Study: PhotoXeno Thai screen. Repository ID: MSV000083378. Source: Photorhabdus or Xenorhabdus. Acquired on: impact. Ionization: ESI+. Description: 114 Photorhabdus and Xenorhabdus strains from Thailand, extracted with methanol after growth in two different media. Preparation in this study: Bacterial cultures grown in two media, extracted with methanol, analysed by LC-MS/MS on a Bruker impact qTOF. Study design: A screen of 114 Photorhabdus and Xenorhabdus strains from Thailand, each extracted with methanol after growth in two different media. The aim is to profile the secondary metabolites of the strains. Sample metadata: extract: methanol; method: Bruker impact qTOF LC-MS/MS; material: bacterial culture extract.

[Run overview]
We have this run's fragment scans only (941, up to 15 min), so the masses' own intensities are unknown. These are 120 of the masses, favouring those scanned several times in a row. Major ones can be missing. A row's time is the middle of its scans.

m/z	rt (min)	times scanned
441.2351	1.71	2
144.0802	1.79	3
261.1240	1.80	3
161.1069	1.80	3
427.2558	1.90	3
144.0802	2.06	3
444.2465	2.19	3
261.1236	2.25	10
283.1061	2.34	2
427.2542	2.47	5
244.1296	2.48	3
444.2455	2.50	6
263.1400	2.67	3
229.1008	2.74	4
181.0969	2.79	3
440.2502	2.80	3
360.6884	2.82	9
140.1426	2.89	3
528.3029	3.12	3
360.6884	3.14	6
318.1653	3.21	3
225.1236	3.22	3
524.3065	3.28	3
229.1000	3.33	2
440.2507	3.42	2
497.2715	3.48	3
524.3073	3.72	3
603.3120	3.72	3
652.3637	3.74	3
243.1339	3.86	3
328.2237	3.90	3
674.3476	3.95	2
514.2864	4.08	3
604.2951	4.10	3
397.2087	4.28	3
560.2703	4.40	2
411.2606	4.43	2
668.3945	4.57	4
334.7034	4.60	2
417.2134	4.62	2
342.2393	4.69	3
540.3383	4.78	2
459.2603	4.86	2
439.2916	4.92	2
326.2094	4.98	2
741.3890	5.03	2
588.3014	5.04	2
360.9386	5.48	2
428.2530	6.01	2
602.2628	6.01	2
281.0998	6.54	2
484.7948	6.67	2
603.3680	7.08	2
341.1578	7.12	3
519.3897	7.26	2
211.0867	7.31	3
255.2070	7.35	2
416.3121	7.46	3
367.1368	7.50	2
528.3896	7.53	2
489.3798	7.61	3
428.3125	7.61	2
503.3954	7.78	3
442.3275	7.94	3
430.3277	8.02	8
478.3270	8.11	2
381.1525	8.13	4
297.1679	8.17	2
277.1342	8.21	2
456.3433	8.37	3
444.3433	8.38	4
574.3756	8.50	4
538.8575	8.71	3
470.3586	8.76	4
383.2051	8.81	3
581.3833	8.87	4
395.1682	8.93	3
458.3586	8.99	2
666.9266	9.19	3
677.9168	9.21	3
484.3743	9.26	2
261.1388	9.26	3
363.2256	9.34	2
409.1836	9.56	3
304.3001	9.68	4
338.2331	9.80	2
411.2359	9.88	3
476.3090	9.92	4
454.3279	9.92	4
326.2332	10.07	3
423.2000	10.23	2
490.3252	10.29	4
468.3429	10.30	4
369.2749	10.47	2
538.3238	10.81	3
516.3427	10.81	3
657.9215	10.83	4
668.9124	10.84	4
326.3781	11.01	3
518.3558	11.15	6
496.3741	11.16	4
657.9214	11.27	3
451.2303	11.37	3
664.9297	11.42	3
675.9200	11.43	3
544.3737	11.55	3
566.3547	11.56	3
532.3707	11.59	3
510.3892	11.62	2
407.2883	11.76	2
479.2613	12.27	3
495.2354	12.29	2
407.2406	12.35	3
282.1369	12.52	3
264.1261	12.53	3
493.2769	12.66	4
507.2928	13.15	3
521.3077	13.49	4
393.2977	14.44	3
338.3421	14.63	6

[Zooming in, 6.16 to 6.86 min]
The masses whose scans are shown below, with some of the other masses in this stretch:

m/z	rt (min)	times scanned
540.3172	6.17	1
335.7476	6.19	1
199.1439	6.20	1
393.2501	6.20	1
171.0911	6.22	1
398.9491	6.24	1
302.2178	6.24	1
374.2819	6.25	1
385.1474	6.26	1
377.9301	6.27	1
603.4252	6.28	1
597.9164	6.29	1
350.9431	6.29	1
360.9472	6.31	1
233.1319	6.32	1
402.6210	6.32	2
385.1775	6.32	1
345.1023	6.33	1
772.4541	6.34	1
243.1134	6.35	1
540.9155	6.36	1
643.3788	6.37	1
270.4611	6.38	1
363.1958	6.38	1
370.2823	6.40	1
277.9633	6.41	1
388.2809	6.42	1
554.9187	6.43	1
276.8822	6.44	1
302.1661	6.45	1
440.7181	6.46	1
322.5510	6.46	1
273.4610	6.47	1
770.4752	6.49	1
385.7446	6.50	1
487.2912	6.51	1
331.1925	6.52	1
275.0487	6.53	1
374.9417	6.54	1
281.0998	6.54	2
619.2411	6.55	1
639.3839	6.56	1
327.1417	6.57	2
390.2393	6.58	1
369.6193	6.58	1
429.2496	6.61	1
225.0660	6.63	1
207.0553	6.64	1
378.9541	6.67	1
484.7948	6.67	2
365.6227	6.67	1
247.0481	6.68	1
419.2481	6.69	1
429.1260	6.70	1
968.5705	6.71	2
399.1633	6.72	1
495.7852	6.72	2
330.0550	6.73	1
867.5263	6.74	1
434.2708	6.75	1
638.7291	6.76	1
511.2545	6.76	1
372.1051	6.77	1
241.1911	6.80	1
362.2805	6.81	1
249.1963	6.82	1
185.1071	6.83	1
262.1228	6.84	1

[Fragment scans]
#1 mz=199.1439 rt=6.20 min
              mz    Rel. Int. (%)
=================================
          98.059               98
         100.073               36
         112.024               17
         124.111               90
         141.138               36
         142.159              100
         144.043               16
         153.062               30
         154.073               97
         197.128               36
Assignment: Fragments with one fitting formula: 141.138 C8H17N2+.

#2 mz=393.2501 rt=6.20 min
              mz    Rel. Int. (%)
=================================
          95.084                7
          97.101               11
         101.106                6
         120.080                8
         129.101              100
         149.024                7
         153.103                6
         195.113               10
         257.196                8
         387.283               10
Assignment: Fragments with one fitting formula: 101.106 C5H13N2+, 97.101 C7H13+. Tentative formulas, best first: C25H33N2O2+ 0.33.

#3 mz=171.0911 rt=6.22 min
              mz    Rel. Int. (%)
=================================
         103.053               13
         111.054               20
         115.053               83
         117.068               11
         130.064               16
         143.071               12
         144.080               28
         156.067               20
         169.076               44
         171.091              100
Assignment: Formula C11H10N2 ([M+H]+), rings plus double bonds: 8. No structure assigned.
Assigned peaks: m/z 103.053 C8H7+ (C3H4N2 lost) | m/z 115.053 C9H7+ (C2H4N2 lost) | m/z 117.068 C9H9+ (C2H2N2 lost) | m/z 130.064 C9H8N+ (C2H3N lost) | m/z 144.080 C10H10N+ (HCN lost) | m/z 171.091 C11H11N2+ precursor

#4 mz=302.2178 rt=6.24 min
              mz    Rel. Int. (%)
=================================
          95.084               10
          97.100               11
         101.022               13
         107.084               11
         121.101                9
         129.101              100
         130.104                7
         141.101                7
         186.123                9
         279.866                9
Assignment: Fragments with one fitting formula: 97.100 C7H13+.

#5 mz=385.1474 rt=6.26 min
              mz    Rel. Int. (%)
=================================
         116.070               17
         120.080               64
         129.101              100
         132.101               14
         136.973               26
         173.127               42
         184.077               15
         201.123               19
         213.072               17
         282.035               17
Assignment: Fragments with one fitting formula: 116.070 C5H10NO2+. Tentative formulas, best first: C19H21N4O5+ 0.16.

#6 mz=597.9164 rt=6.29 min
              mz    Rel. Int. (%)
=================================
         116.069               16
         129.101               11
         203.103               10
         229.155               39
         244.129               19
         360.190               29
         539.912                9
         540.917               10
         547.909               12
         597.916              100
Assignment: Fragments with one fitting formula: 116.069 C5H10NO2+.

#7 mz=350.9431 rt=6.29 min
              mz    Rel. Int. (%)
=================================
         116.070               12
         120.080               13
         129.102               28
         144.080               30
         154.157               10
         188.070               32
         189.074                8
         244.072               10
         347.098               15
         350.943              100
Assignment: Fragments with one fitting formula: 116.070 C5H10NO2+.

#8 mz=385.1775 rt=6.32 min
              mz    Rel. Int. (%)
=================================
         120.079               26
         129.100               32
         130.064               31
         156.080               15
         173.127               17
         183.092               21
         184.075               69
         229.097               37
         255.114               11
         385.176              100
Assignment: Tentative formulas, best first: C18H29N2O5S+ 0.20; C21H25N2O5+ 0.16.

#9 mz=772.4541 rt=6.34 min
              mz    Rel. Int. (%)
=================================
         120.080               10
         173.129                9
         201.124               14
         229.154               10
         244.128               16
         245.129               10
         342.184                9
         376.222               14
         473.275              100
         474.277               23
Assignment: Ion C39H62N7O9+, likely [M+H]+ of C39H61N7O9; structure open. (p = 0.84). Likely class: Polypeptides.
Assigned peaks: m/z 173.129 C8H17N2O2+

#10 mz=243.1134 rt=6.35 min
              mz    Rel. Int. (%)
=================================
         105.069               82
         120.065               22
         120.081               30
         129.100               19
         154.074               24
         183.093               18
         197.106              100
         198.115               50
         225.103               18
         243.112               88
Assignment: Tentative composition C14H15N2O2+. (p = 0.57).
Assigned peaks: m/z 105.069 C8H9+ (C6H6N2O2 lost) | m/z 197.106 C13H13N2+ (CH2O2 lost) | m/z 243.112 C14H15N2O2+ precursor

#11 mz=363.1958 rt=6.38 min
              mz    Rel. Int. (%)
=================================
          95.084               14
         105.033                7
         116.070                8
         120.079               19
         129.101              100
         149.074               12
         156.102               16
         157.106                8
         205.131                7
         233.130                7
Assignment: Fragments with one fitting formula: 116.070 C5H10NO2+.

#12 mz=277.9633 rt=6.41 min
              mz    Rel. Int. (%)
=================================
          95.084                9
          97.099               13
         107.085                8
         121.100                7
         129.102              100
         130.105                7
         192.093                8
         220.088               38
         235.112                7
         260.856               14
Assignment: No annotation.

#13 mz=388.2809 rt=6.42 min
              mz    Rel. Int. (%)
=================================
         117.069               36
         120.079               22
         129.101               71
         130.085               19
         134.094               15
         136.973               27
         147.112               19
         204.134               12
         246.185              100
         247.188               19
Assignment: Not annotated.

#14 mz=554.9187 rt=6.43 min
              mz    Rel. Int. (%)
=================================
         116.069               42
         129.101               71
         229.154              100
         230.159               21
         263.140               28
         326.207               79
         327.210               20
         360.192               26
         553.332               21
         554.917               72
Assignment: Fragments with one fitting formula: 116.069 C5H10NO2+.

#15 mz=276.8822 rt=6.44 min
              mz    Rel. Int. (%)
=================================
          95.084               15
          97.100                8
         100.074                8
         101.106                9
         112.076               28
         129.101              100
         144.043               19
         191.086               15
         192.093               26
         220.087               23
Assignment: Unassigned.

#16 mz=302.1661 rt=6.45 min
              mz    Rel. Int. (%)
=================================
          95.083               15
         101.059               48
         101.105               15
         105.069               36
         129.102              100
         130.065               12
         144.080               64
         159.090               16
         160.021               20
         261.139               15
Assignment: Fragments with one fitting formula: 101.105 C5H13N2+.

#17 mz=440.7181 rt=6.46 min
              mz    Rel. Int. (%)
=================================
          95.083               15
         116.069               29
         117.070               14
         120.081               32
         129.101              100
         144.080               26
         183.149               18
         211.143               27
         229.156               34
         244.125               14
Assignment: Fragments with one fitting formula: 116.069 C5H10NO2+.

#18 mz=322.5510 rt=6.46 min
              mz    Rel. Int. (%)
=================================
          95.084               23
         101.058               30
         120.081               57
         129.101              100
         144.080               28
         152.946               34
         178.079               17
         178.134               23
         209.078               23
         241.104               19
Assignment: No confident match or formula.

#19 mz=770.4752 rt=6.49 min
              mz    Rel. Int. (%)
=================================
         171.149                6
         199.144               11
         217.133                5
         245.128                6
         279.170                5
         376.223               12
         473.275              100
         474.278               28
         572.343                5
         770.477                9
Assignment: Ion C40H64N7O8+, likely [M+H]+ of C40H63N7O8; structure open. (p = 0.96). Likely class: Polypeptides.
Assigned peaks: m/z 171.149 C9H19N2O+ | m/z 199.144 C10H19N2O2+ | m/z 217.133 C13H17N2O+ | m/z 572.343 C30H46N5O6+ (C10H18N2O2 lost) | m/z 770.477 C40H64N7O8+ precursor
Structure candidates for C40H63N7O8 [M+H]+, most likely first: CC(C)CC(NC(=O)C(Cc1ccccc1)NC(=O)C1CCCN1C(=O)C1CCCN1C(=O)C(NC(=O)C(NC(=O)C(N)C(C)C)C(C)C)C(C)C)C(=O)O (in silico) (0.15) | not listed (0.85)

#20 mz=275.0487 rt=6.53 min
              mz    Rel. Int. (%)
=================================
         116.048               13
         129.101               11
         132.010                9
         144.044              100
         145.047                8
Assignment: Ion C13H11N2O3S+, likely [M+H]+ of C13H10N2O3S; structure open. (p = 0.96).
Assigned peaks: m/z 116.048 C8H6N+ (C5H5NO3S lost) | m/z 132.010 C4H6NO2S+ (C9H5NO lost) | m/z 144.044 C9H6NO+ (C4H5NO2S lost)
Structure candidates for C13H10N2O3S [M+H]+, most likely first: Indolokine A4, O=C(C1=NC(C(=O)O)CS1)c1c[nH]c2ccccc12 (0.49) | not listed (0.51)

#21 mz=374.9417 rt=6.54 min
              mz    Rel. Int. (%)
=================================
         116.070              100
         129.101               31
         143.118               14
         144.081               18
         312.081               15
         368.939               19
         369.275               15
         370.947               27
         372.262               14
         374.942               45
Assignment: Fragments with one fitting formula: 116.070 C5H10NO2+.

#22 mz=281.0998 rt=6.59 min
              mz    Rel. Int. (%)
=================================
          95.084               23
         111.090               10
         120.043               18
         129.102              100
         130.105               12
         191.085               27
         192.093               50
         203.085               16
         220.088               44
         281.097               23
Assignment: Unknown.

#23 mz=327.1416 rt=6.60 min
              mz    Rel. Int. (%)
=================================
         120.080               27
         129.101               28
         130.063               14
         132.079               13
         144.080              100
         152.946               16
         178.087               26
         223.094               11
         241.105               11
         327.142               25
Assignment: Not annotated.

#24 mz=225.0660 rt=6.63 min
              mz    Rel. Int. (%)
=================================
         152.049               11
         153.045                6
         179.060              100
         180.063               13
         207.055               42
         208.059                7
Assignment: phenazine-1-carboxylic acid, C13H8N2O2, [M+H]+, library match (level 2). SMILES n1c2ccccc2nc2c(C(=O)O)cccc12. (Organoheterocyclic compounds / Diazanaphthalenes).
Assigned peaks: m/z 152.049 C11H6N+ (C2H3NO2 lost) | m/z 179.060 C12H7N2+ (CH2O2 lost) | m/z 207.055 C13H7N2O+ (H2O lost)

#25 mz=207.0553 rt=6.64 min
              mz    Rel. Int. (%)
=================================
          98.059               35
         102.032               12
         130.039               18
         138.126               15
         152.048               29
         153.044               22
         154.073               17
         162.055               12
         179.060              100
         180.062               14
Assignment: Comes out with scan 24, and the two masses fit one molecule, C13H8N2O2, as [M+H]+ there and [M+H-H2O]+ here. The ion is then C13H7N2O+.
Assigned peaks: m/z 102.032 C7H4N+ (C6H3NO lost) | m/z 152.048 C11H6N+ (C2HNO lost) | m/z 179.060 C12H7N2+ (CO lost)

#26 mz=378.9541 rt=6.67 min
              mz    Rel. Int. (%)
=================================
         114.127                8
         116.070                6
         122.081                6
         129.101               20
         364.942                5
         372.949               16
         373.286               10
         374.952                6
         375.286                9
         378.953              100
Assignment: Fragments with one fitting formula: 116.070 C5H10NO2+, 114.127 C7H16N+.

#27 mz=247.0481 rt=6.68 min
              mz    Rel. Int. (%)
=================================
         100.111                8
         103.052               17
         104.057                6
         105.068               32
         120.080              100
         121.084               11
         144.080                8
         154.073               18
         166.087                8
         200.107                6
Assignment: Appears at about the same time as scan 24, and together they fit one molecule, C13H8N2O2, as [M+H]+ there and [M+Na]+ here. So this ion is probably C13H8N2NaO2+.

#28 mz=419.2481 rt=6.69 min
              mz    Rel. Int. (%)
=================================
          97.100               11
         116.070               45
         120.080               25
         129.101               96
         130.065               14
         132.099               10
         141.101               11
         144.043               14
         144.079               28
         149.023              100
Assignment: Fragments with one fitting formula: 116.070 C5H10NO2+, 97.100 C7H13+.

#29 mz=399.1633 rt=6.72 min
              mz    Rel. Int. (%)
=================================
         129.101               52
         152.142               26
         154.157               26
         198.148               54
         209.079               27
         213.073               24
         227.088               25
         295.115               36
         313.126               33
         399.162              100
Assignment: Fragments with one fitting formula: 154.157 C10H20N+. Tentative formulas, best first: C20H23N4O5+ 0.20.

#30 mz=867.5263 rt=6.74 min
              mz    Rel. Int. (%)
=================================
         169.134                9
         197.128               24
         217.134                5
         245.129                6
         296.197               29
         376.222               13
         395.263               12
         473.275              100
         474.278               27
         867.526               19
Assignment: Ion C45H71N8O9+, likely [M+H]+ of C45H70N8O9; structure open. (p = 0.80).
Assigned peaks: m/z 169.134 C9H17N2O+ | m/z 197.128 C10H17N2O2+ | m/z 217.134 C13H17N2O+ | m/z 867.526 C45H71N8O9+ precursor

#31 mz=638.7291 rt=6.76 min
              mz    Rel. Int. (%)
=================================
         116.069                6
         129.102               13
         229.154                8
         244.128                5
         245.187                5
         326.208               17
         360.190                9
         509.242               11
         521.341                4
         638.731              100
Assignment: Fragments with one fitting formula: 116.069 C5H10NO2+.

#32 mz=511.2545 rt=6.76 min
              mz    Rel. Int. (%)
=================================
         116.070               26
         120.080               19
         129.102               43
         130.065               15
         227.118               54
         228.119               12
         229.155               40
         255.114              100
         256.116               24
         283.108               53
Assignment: Ion C27H35N4O6+, likely [M+H]+ of C27H34N4O6; structure open. This scan alone may not settle the call. (p = 0.81).
Assigned peaks: m/z 116.070 C5H10NO2+ | m/z 130.065 C9H8N+ | m/z 227.118 C14H15N2O+ | m/z 283.108 C16H15N2O3+

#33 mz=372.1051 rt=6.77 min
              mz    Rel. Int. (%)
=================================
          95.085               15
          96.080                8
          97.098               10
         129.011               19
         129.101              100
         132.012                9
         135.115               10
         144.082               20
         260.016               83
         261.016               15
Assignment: Tentative formulas, best first: C11H22N3O9S+ 0.33.

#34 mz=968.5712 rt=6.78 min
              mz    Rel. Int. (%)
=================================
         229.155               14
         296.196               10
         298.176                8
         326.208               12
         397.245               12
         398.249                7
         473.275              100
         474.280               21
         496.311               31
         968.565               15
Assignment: Ion C49H78N9O11+, likely [M+H]+ of C49H77N9O11; structure open. (p = 0.89). Likely class: Polypeptides.
Structure candidates for C49H77N9O11 [M+H]+, most likely first: CC(C)CC(NC(=O)C(Cc1ccccc1)NC(=O)C1CCCN1C(=O)C1CCCN1C(=O)C(NC(=O)C(NC(=O)C(NC(=O)C1CCCN1C(=O)C(N)C(C)O)C(C)C)C(C)C)C(C)C)C(=O)O (0.38) | not listed (0.62)

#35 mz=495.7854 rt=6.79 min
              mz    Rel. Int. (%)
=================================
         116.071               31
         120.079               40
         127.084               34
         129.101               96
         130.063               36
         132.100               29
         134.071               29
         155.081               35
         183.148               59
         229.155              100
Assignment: Fragments with one fitting formula: 116.071 C5H10NO2+.

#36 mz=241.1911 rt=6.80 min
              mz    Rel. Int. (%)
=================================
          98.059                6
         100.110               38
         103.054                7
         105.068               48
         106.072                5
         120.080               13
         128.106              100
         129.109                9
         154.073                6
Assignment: Fragments with one fitting formula: 100.110 C6H14N+. Tentative formulas, best first: C13H25N2O2+ 0.26.

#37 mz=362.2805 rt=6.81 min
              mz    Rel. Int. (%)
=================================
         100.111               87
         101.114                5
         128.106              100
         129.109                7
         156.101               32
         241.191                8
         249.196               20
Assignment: Fragments with one fitting formula: 100.111 C6H14N+. Tentative formulas, best first: C19H41NO3P+ 0.58. Top candidate: [M+H]+ of C19H40NO3P.

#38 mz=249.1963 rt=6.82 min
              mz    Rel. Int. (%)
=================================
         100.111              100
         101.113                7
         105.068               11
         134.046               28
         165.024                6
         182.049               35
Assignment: Ion C15H25N2O+, likely [M+H]+ of C15H24N2O; structure open. (p = 0.97).
Assigned peaks: m/z 100.111 C6H14N+ (C9H11NO lost) | m/z 105.068 C8H9+ (C7H16N2O lost)

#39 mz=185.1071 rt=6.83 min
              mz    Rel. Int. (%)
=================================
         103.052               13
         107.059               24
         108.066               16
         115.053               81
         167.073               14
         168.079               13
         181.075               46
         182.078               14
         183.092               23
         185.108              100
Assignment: Neutral losses: NH3 to 168.079, C6H6 to 107.059.

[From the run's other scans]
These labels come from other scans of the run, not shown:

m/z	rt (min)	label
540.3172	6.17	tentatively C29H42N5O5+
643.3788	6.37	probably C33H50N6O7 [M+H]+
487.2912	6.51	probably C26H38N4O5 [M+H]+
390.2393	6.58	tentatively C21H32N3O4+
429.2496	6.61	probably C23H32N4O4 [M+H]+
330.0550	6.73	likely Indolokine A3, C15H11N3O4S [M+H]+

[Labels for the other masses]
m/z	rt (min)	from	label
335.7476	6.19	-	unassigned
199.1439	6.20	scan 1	unassigned
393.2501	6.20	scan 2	unassigned
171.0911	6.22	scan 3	probably C11H10N2 [M+H]+
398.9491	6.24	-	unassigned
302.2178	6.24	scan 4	unassigned
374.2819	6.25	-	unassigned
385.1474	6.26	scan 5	unassigned
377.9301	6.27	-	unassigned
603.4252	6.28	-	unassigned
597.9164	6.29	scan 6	unassigned
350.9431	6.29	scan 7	unassigned
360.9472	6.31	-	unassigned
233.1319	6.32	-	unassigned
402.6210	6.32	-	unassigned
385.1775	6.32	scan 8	unassigned
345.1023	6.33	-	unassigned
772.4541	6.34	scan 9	probably C39H61N7O9 [M+H]+
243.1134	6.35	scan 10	tentatively C14H15N2O2+
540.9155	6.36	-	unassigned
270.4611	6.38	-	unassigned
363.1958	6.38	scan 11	unassigned
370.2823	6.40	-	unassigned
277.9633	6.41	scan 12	unassigned
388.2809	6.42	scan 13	unassigned
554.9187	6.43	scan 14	unassigned
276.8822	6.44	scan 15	unassigned
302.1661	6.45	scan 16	unassigned
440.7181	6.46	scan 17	unassigned
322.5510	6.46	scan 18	unassigned
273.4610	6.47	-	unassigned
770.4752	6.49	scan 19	probably C40H63N7O8 [M+H]+
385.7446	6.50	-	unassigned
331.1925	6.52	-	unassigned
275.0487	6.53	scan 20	probably C13H10N2O3S [M+H]+
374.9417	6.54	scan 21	unassigned
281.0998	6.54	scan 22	unassigned
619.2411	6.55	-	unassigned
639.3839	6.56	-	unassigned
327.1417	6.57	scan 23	unassigned
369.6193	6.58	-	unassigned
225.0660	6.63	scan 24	putatively phenazine-1-carboxylic acid, C13H8N2O2 [M+H]+
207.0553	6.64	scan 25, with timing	probably [M+H-H2O]+ of the molecule that gives 225.0660 (putatively phenazine-1-carboxylic acid)
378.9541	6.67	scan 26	unassigned
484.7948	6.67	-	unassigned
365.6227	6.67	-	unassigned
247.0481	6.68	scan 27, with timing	probably [M+Na]+ of the molecule that gives 225.0660 (putatively phenazine-1-carboxylic acid)
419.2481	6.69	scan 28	unassigned
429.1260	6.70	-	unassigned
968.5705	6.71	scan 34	probably C49H77N9O11 [M+H]+
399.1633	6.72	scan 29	unassigned
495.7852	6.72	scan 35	unassigned
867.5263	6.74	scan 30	probably C45H70N8O9 [M+H]+
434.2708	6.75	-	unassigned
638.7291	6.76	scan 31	unassigned
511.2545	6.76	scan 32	probably C27H34N4O6 [M+H]+
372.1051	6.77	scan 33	unassigned
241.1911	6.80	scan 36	unassigned
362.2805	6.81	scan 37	unassigned
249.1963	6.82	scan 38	probably C15H24N2O [M+H]+
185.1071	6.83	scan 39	unassigned
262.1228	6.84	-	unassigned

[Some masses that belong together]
- At 6.63 min, 3 masses probably come from one molecule, putatively phenazine-1-carboxylic acid (C13H8N2O2): 225.0660 [M+H]+, 247.0481 [M+Na]+ and 207.0553 [M+H-H2O]+.